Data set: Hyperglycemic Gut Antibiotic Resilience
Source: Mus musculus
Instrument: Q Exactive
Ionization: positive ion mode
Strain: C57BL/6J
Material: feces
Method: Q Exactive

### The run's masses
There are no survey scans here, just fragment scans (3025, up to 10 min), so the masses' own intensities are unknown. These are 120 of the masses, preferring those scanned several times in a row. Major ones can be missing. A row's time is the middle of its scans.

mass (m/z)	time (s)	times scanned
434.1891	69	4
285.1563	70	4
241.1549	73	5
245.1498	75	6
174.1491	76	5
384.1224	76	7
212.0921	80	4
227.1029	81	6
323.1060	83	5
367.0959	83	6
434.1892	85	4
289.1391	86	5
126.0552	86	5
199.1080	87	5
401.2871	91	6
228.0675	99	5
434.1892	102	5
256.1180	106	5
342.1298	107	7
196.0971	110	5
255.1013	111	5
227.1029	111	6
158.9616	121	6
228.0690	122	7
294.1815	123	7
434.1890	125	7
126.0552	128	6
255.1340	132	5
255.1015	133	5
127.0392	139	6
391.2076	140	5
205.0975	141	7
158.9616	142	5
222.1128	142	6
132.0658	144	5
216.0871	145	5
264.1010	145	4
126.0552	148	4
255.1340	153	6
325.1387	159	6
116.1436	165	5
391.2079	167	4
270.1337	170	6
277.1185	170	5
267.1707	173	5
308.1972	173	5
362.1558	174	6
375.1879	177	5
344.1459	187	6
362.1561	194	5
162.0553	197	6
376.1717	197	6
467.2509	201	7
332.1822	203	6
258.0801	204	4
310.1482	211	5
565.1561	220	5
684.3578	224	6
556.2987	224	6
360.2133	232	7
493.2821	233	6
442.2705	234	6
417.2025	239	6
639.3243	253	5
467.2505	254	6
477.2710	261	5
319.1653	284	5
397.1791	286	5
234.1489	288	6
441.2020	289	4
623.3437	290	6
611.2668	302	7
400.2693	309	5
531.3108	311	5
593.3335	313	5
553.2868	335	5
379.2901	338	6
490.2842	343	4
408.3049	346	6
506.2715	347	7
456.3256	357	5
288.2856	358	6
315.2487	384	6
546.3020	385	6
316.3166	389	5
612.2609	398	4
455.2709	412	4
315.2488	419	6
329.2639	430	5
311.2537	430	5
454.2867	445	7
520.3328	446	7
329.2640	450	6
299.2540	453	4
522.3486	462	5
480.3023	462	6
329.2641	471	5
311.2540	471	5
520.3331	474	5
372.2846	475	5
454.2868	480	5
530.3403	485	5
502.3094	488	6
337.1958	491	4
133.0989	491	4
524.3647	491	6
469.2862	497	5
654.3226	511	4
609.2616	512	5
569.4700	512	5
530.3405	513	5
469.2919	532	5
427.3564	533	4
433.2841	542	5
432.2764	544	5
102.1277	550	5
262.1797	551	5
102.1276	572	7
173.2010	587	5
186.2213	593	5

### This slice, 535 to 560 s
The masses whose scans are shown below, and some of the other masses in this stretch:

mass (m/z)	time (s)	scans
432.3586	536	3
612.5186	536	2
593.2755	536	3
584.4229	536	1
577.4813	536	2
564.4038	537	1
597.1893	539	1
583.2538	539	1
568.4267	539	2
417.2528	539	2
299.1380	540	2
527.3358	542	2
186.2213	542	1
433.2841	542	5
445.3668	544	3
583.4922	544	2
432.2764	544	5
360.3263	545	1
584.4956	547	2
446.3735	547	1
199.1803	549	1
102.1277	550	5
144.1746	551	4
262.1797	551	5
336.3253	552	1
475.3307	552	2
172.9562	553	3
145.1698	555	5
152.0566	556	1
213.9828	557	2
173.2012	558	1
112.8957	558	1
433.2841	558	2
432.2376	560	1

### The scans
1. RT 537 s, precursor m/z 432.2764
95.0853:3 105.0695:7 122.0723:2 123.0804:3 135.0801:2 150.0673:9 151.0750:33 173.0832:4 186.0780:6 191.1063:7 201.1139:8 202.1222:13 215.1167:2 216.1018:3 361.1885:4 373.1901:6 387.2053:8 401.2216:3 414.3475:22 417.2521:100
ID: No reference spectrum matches. Tentative formulas, best first: C25H38NO5+, score 0.34. Fragments with one fitting formula: 105.0695 C8H9+.

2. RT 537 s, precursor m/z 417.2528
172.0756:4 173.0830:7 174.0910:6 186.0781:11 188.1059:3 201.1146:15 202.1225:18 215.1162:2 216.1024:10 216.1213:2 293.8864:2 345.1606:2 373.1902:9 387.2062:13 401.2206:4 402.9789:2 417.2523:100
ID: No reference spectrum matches. Tentative formulas, best first: C27H33N2O2+, score 0.25.

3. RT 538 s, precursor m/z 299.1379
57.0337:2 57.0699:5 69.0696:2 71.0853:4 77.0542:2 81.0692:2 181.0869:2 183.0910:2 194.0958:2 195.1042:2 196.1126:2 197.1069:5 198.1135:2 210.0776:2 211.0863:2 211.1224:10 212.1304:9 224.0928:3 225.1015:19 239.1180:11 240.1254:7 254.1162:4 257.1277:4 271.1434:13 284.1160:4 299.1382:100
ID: C17H19N2O3+; most likely C17H18N2O3 as [M+H]+. No structure assigned. (p = 0.78).
Assigned peaks:
  m/z 57.0337 C3H5O+
  m/z 57.0699 C4H9+
  m/z 69.0696 C5H9+
  m/z 71.0853 C5H11+
  m/z 81.0692 C6H9+
  m/z 181.0869 C10H13O3+ (C7H6N2 lost)
  m/z 183.0910 C12H11N2+ (C5H8O3 lost)
  m/z 194.0958 C14H12N+ (C3H7NO3 lost)
  m/z 196.1126 C14H14N+ (C3H5NO3 lost)
  m/z 197.1069 C13H13N2+ (C4H6O3 lost)
  m/z 210.0776 C13H10N2O+•
  m/z 211.0863 C13H11N2O+ (C4H8O2 lost)
  m/z 211.1224 C14H15N2+ (C3H4O3 lost)
  m/z 212.1304 C14H16N2+•
  m/z 225.1015 C14H13N2O+ (C3H6O2 lost)
  m/z 239.1180 C15H15N2O+ (C2H4O2 lost)
  m/z 240.1254 C15H16N2O+•
  m/z 254.1162 C16H16NO2+ (CH3NO lost)
  m/z 257.1277 C15H17N2O2+ (C2H2O lost)
  m/z 271.1434 C16H19N2O2+ (CO lost)
  m/z 284.1160 C16H16N2O3+•
  m/z 299.1382 C17H19N2O3+ (precursor)

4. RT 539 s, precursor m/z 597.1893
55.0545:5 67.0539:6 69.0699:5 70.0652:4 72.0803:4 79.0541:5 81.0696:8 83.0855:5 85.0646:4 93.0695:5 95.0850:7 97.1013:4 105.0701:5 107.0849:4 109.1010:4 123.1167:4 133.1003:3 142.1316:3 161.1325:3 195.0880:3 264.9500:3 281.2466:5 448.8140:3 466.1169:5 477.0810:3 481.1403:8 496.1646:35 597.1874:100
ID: Best ion formula, uncertain: C30H34Cl2F3N2O3+. (p = 0.51).
Assigned peaks:
  m/z 55.0545 C4H7+
  m/z 67.0539 C5H7+
  m/z 69.0699 C5H9+
  m/z 70.0652 C4H8N+
  m/z 72.0803 C4H10N+
  m/z 79.0541 C6H7+
  m/z 81.0696 C6H9+
  m/z 83.0855 C6H11+
  m/z 85.0646 C5H9O+
  m/z 93.0695 C7H9+
  m/z 95.0850 C7H11+
  m/z 97.1013 C7H13+
  m/z 107.0849 C8H11+
  m/z 109.1010 C8H13+
  m/z 123.1167 C9H15+
  m/z 133.1003 C10H13+
  m/z 161.1325 C12H17+
  m/z 477.0810 C25H21Cl2F2O3+ (C5H13FN2 lost)
  m/z 481.1403 C25H26Cl2F3N2+ (C5H8O3 lost)
  m/z 597.1874 C30H34Cl2F3N2O3+ (precursor)

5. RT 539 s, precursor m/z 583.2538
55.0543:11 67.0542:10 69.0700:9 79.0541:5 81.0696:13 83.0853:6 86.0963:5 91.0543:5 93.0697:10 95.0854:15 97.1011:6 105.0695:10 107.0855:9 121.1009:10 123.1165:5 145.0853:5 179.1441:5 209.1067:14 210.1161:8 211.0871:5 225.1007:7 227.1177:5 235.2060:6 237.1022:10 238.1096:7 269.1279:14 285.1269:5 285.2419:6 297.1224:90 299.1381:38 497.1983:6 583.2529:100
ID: Best ion formula, uncertain: C33H35N4O6+. (p = 0.59).
Assigned peaks:
  m/z 55.0543 C4H7+
  m/z 67.0542 C5H7+
  m/z 69.0700 C5H9+
  m/z 79.0541 C6H7+
  m/z 81.0696 C6H9+
  m/z 83.0853 C6H11+
  m/z 86.0963 C5H12N+
  m/z 91.0543 C7H7+
  m/z 93.0697 C7H9+
  m/z 95.0854 C7H11+
  m/z 97.1011 C7H13+
  m/z 105.0695 C8H9+
  m/z 107.0855 C8H11+
  m/z 121.1009 C9H13+
  m/z 123.1165 C9H15+
  m/z 145.0853 C7H13O3+
  m/z 209.1067 C14H13N2+
  m/z 211.0871 C13H11N2O+
  m/z 225.1007 C14H13N2O+
  m/z 227.1177 C14H15N2O+
  m/z 237.1022 C15H13N2O+
  m/z 269.1279 C16H17N2O2+
  m/z 285.1269 C21H17O+
  m/z 297.1224 C17H17N2O3+
  m/z 299.1381 C17H19N2O3+
  m/z 583.2529 C33H35N4O6+ (precursor)

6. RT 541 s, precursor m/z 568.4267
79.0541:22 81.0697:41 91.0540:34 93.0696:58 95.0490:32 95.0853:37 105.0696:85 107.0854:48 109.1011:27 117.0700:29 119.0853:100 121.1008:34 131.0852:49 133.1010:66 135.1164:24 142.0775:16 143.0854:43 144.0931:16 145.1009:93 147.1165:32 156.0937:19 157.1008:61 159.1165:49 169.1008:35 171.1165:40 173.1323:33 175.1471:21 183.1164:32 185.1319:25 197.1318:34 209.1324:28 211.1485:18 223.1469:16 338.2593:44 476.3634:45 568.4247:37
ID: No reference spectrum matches. Formula: undetermined. Fragments with one fitting formula: 173.1323 C13H17+, 171.1165 C13H15+, 169.1008 C13H13+, 159.1165 C12H15+, 157.1008 C12H13+, 147.1165 C11H15+, 145.1009 C11H13+, 143.0854 C11H11+, 135.1164 C10H15+, 133.1010 C10H13+, 131.0852 C10H11+, 121.1008 C9H13+, 119.0853 C9H11+, 117.0700 C9H9+, 109.1011 C8H13+, 107.0854 C8H11+, 105.0696 C8H9+, 95.0853 C7H11+, 93.0696 C7H9+, 91.0540 C7H7+, 81.0697 C6H9+, 79.0541 C6H7+. Commonly read as 91.0540 (benzyl or tropylium), though other structures fit.

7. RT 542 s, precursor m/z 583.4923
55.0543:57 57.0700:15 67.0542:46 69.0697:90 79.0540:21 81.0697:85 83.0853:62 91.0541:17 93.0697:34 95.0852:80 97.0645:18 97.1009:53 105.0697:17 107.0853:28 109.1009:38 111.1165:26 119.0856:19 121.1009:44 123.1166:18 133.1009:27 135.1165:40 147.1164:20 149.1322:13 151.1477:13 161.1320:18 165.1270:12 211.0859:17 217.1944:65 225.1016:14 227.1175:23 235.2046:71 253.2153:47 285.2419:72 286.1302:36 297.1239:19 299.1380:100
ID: Best ion formula, uncertain: C35H67O6+. Another ion of the same compound would help confirm this. (p = 0.61).
Assigned peaks:
  m/z 55.0543 C4H7+
  m/z 57.0700 C4H9+
  m/z 67.0542 C5H7+
  m/z 69.0697 C5H9+
  m/z 79.0540 C6H7+
  m/z 81.0697 C6H9+
  m/z 83.0853 C6H11+
  m/z 91.0541 C7H7+
  m/z 93.0697 C7H9+
  m/z 95.0852 C7H11+
  m/z 97.0645 C6H9O+
  m/z 97.1009 C7H13+
  m/z 105.0697 C8H9+
  m/z 107.0853 C8H11+
  m/z 109.1009 C8H13+
  m/z 111.1165 C8H15+
  m/z 119.0856 C9H11+
  m/z 121.1009 C9H13+
  m/z 123.1166 C9H15+
  m/z 133.1009 C10H13+
  m/z 135.1165 C10H15+
  m/z 147.1164 C11H15+
  m/z 149.1322 C11H17+
  m/z 151.1477 C11H19+
  m/z 161.1320 C12H17+
  m/z 165.1270 C11H17O+
  m/z 217.1944 C16H25+
  m/z 235.2046 C16H27O+
  m/z 253.2153 C16H29O2+
  m/z 285.2419 C17H33O3+

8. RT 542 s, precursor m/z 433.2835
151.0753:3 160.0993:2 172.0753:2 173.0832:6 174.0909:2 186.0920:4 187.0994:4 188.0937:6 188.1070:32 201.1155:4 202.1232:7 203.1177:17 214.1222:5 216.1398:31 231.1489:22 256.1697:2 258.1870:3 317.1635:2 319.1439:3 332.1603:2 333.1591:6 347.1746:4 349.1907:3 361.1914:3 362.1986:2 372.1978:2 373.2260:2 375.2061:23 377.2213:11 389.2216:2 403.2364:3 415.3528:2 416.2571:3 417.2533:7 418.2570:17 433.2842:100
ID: [M+H]+ of C28H36N2O2, probably CCOc1ccc2c(c1)C(C)=CC(C)(C)N2c1cc(OCC)cc2c1NC(C)(C)C=C2C. (p = 0.80).
Structure candidates for C28H36N2O2 [M+H]+, most likely first:
  80% CCOc1ccc2c(c1)C(C)=CC(C)(C)N2c1cc(OCC)cc2c1NC(C)(C)C=C2C
  20% not listed
Assigned peaks:
  m/z 151.0753 C9H11O2+
  m/z 172.0753 C11H10NO+
  m/z 173.0832 C11H11NO+•
  m/z 174.0909 C11H12NO+
  m/z 186.0920 C12H12NO+
  m/z 187.0994 C12H13NO+•
  m/z 188.0937 C11H12N2O+•
  m/z 188.1070 C12H14NO+
  m/z 201.1155 C13H15NO+•
  m/z 202.1232 C13H16NO+
  m/z 203.1177 C12H15N2O+
  m/z 214.1222 C14H16NO+
  m/z 231.1489 C14H19N2O+
  m/z 256.1697 C17H22NO+ (C11H15NO lost)
  m/z 317.1635 C21H21N2O+ (C7H16O lost)
  m/z 319.1439 C20H19N2O2+ (C8H18 lost)
  m/z 333.1591 C21H21N2O2+ (C7H16 lost)
  m/z 347.1746 C22H23N2O2+ (C6H14 lost)
  m/z 349.1907 C22H25N2O2+ (C6H12 lost)
  m/z 361.1914 C23H25N2O2+ (C5H12 lost)
  m/z 373.2260 C25H29N2O+ (C3H8O lost)
  m/z 375.2061 C24H27N2O2+ (C4H10 lost)
  m/z 377.2213 C24H29N2O2+ (C4H8 lost)
  m/z 389.2216 C25H29N2O2+ (C3H8 lost)
  m/z 403.2364 C26H31N2O2+ (C2H6 lost)
  m/z 416.2571 C28H34NO2+ (NH3 lost)
  m/z 417.2533 C27H33N2O2+ (CH4 lost)
  m/z 433.2842 C28H37N2O2+ (precursor)

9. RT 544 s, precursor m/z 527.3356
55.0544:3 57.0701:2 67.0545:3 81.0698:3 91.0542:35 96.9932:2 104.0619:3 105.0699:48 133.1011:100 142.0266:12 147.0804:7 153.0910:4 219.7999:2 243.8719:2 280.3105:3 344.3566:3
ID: Best ion formula, uncertain: C32H47O6+. (p = 0.78).
Assigned peaks:
  m/z 91.0542 C7H7+
  m/z 105.0699 C8H9+
  m/z 133.1011 C10H13+
  m/z 142.0266 C6H6O4+•
  m/z 147.0804 C10H11O+

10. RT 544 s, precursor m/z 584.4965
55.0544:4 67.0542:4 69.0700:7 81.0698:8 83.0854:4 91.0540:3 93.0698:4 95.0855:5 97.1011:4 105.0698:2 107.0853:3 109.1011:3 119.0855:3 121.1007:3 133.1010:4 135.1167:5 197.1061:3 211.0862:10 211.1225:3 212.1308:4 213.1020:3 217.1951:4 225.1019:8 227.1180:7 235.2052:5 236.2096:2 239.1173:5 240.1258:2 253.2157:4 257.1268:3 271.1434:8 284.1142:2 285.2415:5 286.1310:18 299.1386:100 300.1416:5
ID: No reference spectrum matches. Formula: undetermined. Fragments with one fitting formula: 135.1167 C10H15+, 95.0855 C7H11+, 81.0698 C6H9+, 69.0700 C5H9+.

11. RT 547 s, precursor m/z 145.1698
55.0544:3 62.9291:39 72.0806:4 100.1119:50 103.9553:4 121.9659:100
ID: C8H21N2+; most likely C8H20N2 as [M+H]+. No structure assigned. Much of the strong signal is not assigned to this ion.

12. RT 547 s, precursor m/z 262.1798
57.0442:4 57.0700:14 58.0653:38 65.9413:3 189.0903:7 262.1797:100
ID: The ion is C16H24NO2+. (p = 0.93).
Assigned peaks:
  m/z 57.0700 C4H9+
  m/z 58.0653 C3H8N+
  m/z 189.0903 C12H13O2+ (C4H11N lost)
  m/z 262.1797 C16H24NO2+ (precursor)

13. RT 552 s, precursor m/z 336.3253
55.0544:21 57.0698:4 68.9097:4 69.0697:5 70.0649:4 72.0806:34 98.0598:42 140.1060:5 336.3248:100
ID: C22H42NO+; most likely C22H41NO as [M+H]+. No structure assigned. (p = 0.97). Class: Pyrrolidines.
Assigned peaks:
  m/z 55.0544 C4H7+
  m/z 57.0698 C4H9+
  m/z 69.0697 C5H9+
  m/z 70.0649 C4H8N+
  m/z 72.0806 C4H10N+
  m/z 98.0598 C5H8NO+
  m/z 140.1060 C8H14NO+ (C14H28 lost)
  m/z 336.3248 C22H42NO+ (precursor)

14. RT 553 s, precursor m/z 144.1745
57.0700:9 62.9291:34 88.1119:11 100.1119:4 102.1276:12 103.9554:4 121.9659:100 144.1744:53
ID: Best ion formula, uncertain: C9H22N+. Much of the strong signal is not assigned to this ion.

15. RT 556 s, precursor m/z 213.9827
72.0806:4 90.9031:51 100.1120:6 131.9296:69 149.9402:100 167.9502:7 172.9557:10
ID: Reads as inorganic or metal-containing ion. (p = 0.80)

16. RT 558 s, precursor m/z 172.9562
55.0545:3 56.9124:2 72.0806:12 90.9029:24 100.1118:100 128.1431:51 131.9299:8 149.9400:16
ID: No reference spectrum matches. Formula: undetermined.

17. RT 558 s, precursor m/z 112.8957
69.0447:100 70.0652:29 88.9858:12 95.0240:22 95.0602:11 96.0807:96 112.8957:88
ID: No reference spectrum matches. Formula: undetermined.

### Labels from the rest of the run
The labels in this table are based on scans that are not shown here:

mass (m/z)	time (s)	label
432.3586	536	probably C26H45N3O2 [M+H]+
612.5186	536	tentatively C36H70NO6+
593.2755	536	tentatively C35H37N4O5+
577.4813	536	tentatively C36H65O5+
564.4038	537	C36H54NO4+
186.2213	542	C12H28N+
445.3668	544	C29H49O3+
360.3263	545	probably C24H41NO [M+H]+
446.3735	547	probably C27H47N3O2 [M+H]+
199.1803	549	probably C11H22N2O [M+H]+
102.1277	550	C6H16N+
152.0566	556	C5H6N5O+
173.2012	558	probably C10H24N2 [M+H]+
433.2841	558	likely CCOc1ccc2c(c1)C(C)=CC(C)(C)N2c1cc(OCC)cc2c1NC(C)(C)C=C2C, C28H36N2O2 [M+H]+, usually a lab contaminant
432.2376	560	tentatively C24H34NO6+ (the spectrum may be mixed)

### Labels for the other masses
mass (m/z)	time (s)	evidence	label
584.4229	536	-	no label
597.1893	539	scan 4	tentatively C30H34Cl2F3N2O3+
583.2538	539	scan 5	tentatively C33H35N4O6+
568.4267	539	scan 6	no label
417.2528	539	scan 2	no label
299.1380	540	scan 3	probably C17H18N2O3 [M+H]+
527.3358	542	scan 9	tentatively C32H47O6+
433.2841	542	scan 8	likely CCOc1ccc2c(c1)C(C)=CC(C)(C)N2c1cc(OCC)cc2c1NC(C)(C)C=C2C, C28H36N2O2 [M+H]+, usually a lab contaminant
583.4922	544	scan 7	tentatively C35H67O6+
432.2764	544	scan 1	no label
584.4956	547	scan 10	no label
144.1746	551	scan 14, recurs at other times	tentatively C9H22N+ (the spectrum may be mixed) (perhaps background, or a peak's tail)
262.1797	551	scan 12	C16H24NO2+
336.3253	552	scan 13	probably C22H41NO [M+H]+
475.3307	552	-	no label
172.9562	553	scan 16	no label
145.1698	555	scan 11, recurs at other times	probably C8H20N2 [M+H]+ (the spectrum may be mixed) (perhaps background, or a peak's tail)
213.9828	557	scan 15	probably an inorganic or metal-containing ion
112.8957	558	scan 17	no label